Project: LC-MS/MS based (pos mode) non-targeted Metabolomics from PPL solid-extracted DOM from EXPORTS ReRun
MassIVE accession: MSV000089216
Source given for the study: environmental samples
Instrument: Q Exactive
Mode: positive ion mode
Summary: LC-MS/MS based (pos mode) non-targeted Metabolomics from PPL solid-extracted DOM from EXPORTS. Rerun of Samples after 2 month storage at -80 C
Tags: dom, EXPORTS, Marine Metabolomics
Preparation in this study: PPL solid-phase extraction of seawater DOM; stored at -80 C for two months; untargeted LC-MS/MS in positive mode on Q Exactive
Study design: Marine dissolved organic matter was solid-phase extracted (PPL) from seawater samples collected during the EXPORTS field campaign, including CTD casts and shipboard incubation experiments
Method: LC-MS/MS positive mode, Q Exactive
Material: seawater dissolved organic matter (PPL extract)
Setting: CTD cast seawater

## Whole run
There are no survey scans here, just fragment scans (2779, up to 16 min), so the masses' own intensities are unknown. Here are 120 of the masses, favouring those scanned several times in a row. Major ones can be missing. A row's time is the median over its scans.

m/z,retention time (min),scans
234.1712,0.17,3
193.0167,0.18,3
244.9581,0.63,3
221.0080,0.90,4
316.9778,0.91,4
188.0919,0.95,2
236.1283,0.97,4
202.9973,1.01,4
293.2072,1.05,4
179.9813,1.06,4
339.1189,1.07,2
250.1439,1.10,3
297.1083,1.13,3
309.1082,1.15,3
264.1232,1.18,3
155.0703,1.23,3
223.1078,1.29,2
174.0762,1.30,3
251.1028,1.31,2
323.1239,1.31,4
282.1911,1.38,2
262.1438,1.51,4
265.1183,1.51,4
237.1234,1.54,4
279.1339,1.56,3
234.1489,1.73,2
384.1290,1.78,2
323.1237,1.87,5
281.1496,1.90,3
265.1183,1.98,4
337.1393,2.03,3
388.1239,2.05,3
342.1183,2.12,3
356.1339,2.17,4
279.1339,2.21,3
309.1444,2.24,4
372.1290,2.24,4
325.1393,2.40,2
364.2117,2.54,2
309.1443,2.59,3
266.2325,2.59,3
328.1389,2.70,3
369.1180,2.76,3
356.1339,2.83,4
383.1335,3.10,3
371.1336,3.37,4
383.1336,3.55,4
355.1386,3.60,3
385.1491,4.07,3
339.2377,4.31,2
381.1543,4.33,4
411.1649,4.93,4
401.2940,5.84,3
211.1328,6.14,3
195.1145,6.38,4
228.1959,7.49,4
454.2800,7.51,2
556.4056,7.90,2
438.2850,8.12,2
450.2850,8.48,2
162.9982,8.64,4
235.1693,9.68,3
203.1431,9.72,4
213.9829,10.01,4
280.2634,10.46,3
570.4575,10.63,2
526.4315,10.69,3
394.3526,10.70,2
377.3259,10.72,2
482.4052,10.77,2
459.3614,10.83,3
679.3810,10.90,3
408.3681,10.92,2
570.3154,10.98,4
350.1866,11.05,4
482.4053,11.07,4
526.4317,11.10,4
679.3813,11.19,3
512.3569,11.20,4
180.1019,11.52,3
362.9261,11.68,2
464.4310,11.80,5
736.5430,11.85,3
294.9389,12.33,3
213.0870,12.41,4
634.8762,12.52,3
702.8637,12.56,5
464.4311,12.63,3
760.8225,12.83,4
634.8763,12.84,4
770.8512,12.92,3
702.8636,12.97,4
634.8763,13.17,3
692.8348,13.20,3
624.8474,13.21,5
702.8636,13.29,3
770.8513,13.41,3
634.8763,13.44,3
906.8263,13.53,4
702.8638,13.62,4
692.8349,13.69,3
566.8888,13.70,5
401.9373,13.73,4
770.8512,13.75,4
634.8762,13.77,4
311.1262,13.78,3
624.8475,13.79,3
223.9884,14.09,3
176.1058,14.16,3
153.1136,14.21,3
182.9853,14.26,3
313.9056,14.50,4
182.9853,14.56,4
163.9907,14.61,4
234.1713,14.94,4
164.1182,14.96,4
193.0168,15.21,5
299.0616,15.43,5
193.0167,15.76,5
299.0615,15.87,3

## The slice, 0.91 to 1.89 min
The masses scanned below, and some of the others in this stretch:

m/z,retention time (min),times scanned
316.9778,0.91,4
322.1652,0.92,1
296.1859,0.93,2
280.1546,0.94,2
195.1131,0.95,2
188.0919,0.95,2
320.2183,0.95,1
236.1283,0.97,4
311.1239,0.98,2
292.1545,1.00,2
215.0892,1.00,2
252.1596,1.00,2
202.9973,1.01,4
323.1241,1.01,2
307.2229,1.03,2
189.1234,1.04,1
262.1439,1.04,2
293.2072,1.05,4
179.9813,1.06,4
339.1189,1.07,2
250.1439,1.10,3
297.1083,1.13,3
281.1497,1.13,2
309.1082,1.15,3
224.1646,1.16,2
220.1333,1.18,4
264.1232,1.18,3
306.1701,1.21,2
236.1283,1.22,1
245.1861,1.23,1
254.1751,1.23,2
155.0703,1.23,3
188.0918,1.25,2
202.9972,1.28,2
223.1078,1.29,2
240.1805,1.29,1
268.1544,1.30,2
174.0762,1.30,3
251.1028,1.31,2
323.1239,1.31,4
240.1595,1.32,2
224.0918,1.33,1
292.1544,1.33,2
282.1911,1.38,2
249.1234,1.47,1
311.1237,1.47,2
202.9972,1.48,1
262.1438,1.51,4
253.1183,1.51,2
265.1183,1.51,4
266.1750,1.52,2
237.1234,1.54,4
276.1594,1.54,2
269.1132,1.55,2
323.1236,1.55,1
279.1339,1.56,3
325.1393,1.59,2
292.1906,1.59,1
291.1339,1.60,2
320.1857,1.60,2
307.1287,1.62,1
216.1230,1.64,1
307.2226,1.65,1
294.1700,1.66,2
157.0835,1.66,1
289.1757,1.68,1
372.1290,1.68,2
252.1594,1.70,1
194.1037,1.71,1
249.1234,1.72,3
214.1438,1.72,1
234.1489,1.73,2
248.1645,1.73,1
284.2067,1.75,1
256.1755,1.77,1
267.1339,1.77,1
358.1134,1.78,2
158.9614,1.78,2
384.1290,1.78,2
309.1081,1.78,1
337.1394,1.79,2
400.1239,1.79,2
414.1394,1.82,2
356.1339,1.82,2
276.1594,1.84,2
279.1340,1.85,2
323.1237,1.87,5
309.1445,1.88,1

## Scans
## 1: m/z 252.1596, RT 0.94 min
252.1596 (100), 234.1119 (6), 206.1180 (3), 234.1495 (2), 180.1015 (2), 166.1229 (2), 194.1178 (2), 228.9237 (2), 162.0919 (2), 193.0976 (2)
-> Ion C14H22NO3+, likely [M+H]+ of C14H21NO3; structure open.
Annotated peaks: 162.0919 C10H12NO+; 166.1229 C10H16NO+; 180.1015 C10H14NO2+; 194.1178 C11H16NO2+; 206.1180 C12H16NO2+; 234.1495 C14H20NO2+; 252.1596 C14H22NO3+ (precursor)

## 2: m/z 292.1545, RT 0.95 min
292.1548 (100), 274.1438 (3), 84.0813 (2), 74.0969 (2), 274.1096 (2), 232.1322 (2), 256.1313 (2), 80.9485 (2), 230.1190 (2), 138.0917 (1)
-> Tentative composition C16H22NO4+.
Annotated peaks: 74.0969 C4H12N+; 84.0813 C5H10N+; 138.0917 C8H12NO+; 274.1438 C16H20NO3+; 292.1548 C16H22NO4+ (precursor)
Candidates for C16H21NO4 [M+H]+, with the chance of each: O=C1CC2CC3C(=O)C4(O)N5CCCC13C4(C2)C(O)CC5: 0.20; O=C1C=C2C(O)(CCCN3CCC4=CCC(O)CC423)CO1: 0.06; something else: 0.74

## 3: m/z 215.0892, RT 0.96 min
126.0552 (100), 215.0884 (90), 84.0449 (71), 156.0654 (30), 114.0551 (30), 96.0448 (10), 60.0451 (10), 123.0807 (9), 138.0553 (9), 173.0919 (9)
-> Fragments with one fitting formula: 173.0919 C7H13N2O3+, 156.0654 C7H10NO3+, 138.0553 C7H8NO2+, 96.0448 C5H6NO+, 84.0449 C4H6NO+.

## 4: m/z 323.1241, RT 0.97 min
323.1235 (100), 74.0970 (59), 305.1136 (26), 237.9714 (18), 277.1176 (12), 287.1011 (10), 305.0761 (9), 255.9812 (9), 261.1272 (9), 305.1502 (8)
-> Tentative composition C15H19N2O6+.
Annotated peaks: 74.0970 C4H12N+; 305.1136 C15H17N2O5+; 323.1235 C15H19N2O6+ (precursor)

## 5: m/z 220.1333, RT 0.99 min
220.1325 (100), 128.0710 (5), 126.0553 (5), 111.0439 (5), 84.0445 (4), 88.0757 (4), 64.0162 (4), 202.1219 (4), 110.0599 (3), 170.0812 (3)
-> Tentative composition C13H18NO2+.
Annotated peaks: 84.0445 C4H6NO+; 88.0757 C4H10NO+; 110.0599 C6H8NO+; 111.0439 C6H7O2+; 126.0553 C6H8NO2+; 128.0710 C6H10NO2+; 220.1325 C13H18NO2+ (precursor)

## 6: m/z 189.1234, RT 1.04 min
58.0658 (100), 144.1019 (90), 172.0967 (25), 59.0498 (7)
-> Composition C8H17N2O3+; not identified further. Likely class: Carboxylic acids and derivatives.
Annotated peaks: 58.0658 C3H8N+; 59.0498 C3H7O+; 144.1019 C7H14NO2+; 172.0967 C8H14NO3+

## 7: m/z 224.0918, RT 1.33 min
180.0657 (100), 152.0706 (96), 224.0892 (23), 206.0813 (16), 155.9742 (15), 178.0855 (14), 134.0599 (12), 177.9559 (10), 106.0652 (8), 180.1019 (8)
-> Composition C11H14NO4+; not identified further.
Annotated peaks: 106.0652 C7H8N+; 134.0599 C8H8NO+; 152.0706 C8H10NO2+; 180.0657 C9H10NO3+; 180.1019 C10H14NO2+; 206.0813 C11H12NO3+

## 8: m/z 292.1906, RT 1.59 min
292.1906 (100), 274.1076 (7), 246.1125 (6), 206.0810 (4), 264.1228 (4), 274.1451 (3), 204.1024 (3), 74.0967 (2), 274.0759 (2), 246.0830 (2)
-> Tentative composition C17H26NO3+.

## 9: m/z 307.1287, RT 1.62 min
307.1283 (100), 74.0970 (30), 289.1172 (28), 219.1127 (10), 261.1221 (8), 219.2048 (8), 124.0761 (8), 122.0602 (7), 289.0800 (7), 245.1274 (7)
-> Tentative composition C15H19N2O5+.
Annotated peaks: 74.0970 C4H12N+; 122.0602 C7H8NO+; 124.0761 C7H10NO+; 219.1127 C12H15N2O2+; 307.1283 C15H19N2O5+ (precursor)

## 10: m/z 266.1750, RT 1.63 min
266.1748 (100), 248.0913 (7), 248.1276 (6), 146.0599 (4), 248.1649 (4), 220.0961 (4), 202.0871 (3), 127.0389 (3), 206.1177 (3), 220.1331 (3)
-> Tentative composition C15H24NO3+.

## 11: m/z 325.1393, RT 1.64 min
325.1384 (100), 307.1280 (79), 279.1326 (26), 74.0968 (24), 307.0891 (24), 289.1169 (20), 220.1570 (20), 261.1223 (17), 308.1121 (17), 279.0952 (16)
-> Composition C15H21N2O6+; not identified further.

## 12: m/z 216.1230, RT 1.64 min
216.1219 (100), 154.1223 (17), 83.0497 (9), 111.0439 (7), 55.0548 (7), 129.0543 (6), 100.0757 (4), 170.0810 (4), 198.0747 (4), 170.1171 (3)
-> Losses from the precursor: CH2O2 to 170.1171, C2H6O to 170.0810. Fragments with one fitting formula: 111.0439 C6H7O2+, 100.0757 C5H10NO+, 83.0497 C5H7O+, 55.0548 C4H7+.

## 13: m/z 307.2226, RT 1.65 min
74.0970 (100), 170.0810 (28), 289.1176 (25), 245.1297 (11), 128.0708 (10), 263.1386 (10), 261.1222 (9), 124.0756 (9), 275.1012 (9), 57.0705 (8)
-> Fragments with one fitting formula: 74.0970 C4H12N+.

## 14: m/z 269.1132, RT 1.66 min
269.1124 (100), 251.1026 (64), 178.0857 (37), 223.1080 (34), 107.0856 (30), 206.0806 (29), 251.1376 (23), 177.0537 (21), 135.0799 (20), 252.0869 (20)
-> Composition C12H17N2O5+; not identified further.
Annotated peaks: 107.0856 C8H11+; 135.0799 C9H11O+; 178.0857 C10H12NO2+; 206.0806 C11H12NO3+; 223.1080 C11H15N2O3+; 251.1026 C12H15N2O4+; 252.0869 C12H14NO5+; 269.1124 C12H17N2O5+ (precursor)
Candidates for C12H16N2O5 [M+H]+, with the chance of each: C=CCC1(C(C)CCC(=O)O)C(=O)NC(=O)NC1=O: 0.15; C=CCC1(CCCCC(=O)O)C(=O)NC(=O)NC1=O: 0.14; something else: 0.71

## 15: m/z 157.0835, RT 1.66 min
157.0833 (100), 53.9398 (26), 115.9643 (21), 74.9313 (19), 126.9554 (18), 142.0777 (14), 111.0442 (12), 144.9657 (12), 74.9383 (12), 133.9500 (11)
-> Fragments with one fitting formula: 111.0442 C6H7O2+.

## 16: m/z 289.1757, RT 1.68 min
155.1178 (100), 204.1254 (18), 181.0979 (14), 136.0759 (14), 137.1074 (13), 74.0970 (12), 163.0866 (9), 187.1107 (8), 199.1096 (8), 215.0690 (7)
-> Tentative formulas, best first: C13H25N2O5+ 0.25. Fragments with one fitting formula: 155.1178 C8H15N2O+, 137.1074 C8H13N2+, 74.0970 C4H12N+.

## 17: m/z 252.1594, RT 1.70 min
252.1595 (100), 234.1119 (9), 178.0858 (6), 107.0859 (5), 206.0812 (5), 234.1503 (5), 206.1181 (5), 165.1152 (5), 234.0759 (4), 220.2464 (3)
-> Composition C14H22NO3+; not identified further.
Annotated peaks: 107.0859 C8H11+; 165.1152 C10H15NO+•; 178.0858 C10H12NO2+; 206.1181 C12H16NO2+; 234.1503 C14H20NO2+; 252.1595 C14H22NO3+ (precursor)

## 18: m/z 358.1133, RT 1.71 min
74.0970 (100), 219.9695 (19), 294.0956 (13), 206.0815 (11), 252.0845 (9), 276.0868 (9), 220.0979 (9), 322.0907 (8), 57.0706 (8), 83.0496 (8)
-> Tentative composition C15H20NO9+. This scan alone may not settle the call.
Annotated peaks: 57.0706 C4H9+; 74.0970 C4H12N+; 83.0496 C5H7O+; 206.0815 C11H12NO3+; 220.0979 C12H14NO3+; 276.0868 C14H14NO5+

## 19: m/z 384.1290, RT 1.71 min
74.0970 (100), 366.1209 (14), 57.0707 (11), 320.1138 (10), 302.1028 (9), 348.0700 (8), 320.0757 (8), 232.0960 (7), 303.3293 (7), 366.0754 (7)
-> Tentative composition C17H22NO9+. This scan alone may not settle the call.
Annotated peaks: 57.0707 C4H9+; 74.0970 C4H12N+; 302.1028 C16H16NO5+; 320.1138 C16H18NO6+

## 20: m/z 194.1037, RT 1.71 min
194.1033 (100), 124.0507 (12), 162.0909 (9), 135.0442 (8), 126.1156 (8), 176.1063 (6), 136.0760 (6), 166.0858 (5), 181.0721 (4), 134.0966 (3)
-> Ion C8H12N5O+, likely [M+H]+ of C8H11N5O; structure open.

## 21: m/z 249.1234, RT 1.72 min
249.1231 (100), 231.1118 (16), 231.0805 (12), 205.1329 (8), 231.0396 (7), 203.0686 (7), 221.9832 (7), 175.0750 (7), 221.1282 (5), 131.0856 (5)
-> Composition C13H17N2O3+; not identified further.
Annotated peaks: 131.0856 C10H11+; 175.0750 C11H11O2+; 205.1329 C12H17N2O+; 221.1282 C12H17N2O2+; 249.1231 C13H17N2O3+ (precursor)

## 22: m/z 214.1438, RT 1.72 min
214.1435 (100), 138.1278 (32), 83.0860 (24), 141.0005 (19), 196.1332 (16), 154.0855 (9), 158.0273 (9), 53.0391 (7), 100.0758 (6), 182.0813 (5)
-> Ion C11H20NO3+, likely [M+H]+ of C11H19NO3; structure open.
Annotated peaks: 53.0391 C4H5+; 83.0860 C6H11+; 100.0758 C5H10NO+; 138.1278 C9H16N+; 196.1332 C11H18NO2+; 214.1435 C11H20NO3+ (precursor)

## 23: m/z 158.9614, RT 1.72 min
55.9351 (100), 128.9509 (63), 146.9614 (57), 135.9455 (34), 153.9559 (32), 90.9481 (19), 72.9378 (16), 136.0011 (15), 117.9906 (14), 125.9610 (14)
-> Reads as salt cluster ion.

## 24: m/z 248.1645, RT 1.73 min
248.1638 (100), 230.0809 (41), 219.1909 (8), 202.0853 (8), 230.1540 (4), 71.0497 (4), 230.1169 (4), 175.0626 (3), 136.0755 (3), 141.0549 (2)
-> Composition C15H22NO2+; not identified further.

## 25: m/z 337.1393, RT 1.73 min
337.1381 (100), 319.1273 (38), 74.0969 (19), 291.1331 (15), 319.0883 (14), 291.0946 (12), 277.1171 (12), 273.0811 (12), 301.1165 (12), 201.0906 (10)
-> Tentative composition C16H21N2O6+. This scan alone may not settle the call.

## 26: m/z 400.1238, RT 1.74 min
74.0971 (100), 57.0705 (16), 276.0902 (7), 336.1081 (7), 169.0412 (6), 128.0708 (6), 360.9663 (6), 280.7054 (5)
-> Tentative formulas, best first: C14H24N3NaO7P+ 0.11. Fragments with one fitting formula: 128.0708 C6H10NO2+, 74.0971 C4H12N+.

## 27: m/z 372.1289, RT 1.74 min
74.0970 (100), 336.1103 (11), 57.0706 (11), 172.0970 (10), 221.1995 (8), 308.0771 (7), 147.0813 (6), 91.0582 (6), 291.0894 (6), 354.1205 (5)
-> Ion C16H22NO9+, likely [M+H]+ of C16H21NO9; structure open. This scan alone may not settle the call.
Annotated peaks: 57.0706 C4H9+; 74.0970 C4H12N+; 147.0813 C10H11O+; 172.0970 C8H14NO3+; 308.0771 C14H14NO7+

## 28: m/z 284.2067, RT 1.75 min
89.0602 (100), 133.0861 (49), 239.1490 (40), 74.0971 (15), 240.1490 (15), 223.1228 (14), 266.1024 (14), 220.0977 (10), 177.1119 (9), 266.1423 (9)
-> Ion C12H30NO6+, likely [M+NH4]+ of C12H26O6; structure open.
Annotated peaks: 89.0602 C4H9O2+; 133.0861 C6H13O3+; 239.1490 C10H23O6+

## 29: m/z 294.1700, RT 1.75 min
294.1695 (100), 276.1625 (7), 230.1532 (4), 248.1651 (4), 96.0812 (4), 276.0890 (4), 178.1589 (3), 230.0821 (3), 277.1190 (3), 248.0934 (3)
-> Composition C16H24NO4+; not identified further.

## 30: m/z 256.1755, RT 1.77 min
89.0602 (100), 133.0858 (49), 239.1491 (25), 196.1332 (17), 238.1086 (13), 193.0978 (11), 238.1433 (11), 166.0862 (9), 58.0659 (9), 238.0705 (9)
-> [M+NH4]+ of C10H22O6; best candidate, uncertain: pentaethylene glycol, OCCOCCOCCOCCOCCO. Likely class: Organooxygen compounds.
Annotated peaks: 89.0602 C4H9O2+; 133.0858 C6H13O3+; 239.1491 C10H23O6+
Candidates for C10H22O6 [M+NH4]+, with the chance of each: pentaethylene glycol, OCCOCCOCCOCCOCCO: 0.57; something else: 0.43

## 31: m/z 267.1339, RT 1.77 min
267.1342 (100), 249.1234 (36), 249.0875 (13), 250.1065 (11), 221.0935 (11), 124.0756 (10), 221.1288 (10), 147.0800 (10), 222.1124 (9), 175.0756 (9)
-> Composition C13H19N2O4+; not identified further.
Annotated peaks: 124.0756 C7H10NO+; 147.0800 C10H11O+; 175.0756 C11H11O2+; 221.0935 C11H13N2O3+; 221.1288 C12H17N2O2+; 222.1124 C12H16NO3+; 249.1234 C13H17N2O3+; 267.1342 C13H19N2O4+ (precursor)

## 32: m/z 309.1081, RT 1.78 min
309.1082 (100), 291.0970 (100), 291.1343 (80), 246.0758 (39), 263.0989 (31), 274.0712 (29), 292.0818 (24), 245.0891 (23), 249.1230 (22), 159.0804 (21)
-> Ion C14H17N2O6+, likely [M+H]+ of C14H16N2O6; structure open.
Annotated peaks: 159.0804 C11H11O+; 245.0891 C10H15NO6+•; 246.0758 C13H12NO4+; 274.0712 C14H12NO5+; 292.0818 C14H14NO6+; 309.1082 C14H17N2O6+ (precursor)
Candidates for C14H16N2O6 [M+H]+, with the chance of each: Indicaxanthin, O=C([O-])C1=CC(=CC=[N+]2CCCC2C(=O)O)CC(C(=O)O)N1: 0.10; something else: 0.90

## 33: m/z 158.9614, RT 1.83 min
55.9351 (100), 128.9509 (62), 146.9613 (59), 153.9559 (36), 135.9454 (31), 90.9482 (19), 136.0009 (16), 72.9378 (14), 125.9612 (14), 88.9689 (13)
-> Reads as salt cluster ion.

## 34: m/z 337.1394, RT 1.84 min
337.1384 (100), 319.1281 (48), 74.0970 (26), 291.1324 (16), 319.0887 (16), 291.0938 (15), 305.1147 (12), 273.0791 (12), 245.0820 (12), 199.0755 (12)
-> Tentative composition C16H21N2O6+.
Annotated peaks: 74.0970 C4H12N+; 199.0755 C13H11O2+; 245.0820 C14H13O4+; 305.1147 C15H17N2O5+; 337.1384 C16H21N2O6+ (precursor)

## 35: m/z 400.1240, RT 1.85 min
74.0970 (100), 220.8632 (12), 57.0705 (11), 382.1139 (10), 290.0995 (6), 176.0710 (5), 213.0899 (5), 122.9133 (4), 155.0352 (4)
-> Tentative formulas, best first: C14H24N3NaO7P+ 0.69. Top candidate: [M+Na]+ of C14H24N3O7P. Assuming C14H24N3NaO7P+: fragment formulas: 382.1139 C14H22N3NaO6P+, 176.0710 C10H10NO2+, 74.0970 C4H12N+, 57.0705 C4H9+.

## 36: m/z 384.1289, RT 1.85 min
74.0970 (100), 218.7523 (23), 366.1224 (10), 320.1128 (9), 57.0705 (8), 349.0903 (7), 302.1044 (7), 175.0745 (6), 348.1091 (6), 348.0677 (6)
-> Ion C17H22NO9+, likely [M+H]+ of C17H21NO9; structure open. This scan alone may not settle the call.
Annotated peaks: 57.0705 C4H9+; 74.0970 C4H12N+; 320.1128 C16H18NO6+; 348.1091 C17H18NO7+
Candidates for C17H21NO9 [M+H]+, with the chance of each: CC(=O)OC1C(=O)NC2OC(=O)C34CC(=O)OC3C(O)C(O)(C(C)(C)C)C214: 0.12; something else: 0.88

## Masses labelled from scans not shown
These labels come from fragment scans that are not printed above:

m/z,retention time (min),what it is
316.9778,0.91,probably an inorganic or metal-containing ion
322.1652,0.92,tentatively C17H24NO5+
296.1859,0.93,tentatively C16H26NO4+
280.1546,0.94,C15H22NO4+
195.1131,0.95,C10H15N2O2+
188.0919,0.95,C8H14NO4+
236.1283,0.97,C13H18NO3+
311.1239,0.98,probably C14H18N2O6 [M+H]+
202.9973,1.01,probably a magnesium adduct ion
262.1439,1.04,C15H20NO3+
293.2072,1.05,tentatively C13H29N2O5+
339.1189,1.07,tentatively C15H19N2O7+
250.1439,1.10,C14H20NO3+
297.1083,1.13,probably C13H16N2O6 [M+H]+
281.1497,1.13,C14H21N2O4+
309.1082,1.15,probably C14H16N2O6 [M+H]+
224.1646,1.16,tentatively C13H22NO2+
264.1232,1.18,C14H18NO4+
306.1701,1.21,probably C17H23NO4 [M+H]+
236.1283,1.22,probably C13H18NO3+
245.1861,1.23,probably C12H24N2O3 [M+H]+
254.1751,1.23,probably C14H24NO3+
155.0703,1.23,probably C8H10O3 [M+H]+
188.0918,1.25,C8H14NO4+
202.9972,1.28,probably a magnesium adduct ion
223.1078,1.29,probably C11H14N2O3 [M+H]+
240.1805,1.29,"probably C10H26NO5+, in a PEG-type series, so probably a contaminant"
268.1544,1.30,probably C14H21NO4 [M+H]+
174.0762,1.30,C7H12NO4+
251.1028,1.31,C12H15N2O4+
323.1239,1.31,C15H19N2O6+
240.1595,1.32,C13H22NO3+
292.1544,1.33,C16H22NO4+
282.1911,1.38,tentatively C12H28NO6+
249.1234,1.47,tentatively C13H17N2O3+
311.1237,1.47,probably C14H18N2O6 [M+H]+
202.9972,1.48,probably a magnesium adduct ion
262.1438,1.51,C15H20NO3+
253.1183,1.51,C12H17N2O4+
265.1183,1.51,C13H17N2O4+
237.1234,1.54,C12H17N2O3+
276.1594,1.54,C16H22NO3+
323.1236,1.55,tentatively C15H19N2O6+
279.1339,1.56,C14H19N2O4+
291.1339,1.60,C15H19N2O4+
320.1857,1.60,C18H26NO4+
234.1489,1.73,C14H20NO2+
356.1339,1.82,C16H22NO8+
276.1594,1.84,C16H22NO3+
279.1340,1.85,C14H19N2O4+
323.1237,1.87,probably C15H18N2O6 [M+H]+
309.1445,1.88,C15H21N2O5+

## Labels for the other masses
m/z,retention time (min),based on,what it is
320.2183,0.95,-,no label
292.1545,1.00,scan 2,tentatively C16H22NO4+
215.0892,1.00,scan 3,no label
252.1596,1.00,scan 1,probably C14H21NO3 [M+H]+
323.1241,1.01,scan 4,tentatively C15H19N2O6+
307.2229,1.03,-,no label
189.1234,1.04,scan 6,C8H17N2O3+
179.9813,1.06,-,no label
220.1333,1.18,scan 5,tentatively C13H18NO2+
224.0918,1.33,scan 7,C11H14NO4+
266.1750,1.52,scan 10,tentatively C15H24NO3+
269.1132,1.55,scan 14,C12H17N2O5+
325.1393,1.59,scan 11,probably C15H21N2O6+
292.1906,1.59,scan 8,tentatively C17H26NO3+
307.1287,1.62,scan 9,tentatively C15H19N2O5+
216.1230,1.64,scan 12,no label
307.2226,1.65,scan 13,no label
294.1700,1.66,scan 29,probably C16H24NO4+
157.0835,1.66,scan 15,no label
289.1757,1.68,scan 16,no label
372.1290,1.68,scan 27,probably C16H21NO9 [M+H]+
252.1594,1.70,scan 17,C14H22NO3+
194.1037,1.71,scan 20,probably C8H11N5O [M+H]+
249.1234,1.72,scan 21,C13H17N2O3+
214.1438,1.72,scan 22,probably C11H19NO3 [M+H]+
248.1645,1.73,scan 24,probably C15H22NO2+
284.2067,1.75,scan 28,"probably C12H26O6 [M+NH4]+, in a PEG-type series, so probably a contaminant"
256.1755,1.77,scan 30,"tentatively pentaethylene glycol, C10H22O6 [M+NH4]+, usually a lab contaminant"
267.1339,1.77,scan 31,C13H19N2O4+
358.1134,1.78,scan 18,tentatively C15H20NO9+
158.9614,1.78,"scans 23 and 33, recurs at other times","probably a salt cluster ion (perhaps background, or a peak's tail)"
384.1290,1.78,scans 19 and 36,probably C17H21NO9 [M+H]+
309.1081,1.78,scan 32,probably C14H16N2O6 [M+H]+
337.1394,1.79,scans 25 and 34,tentatively C16H21N2O6+
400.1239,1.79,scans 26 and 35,no label
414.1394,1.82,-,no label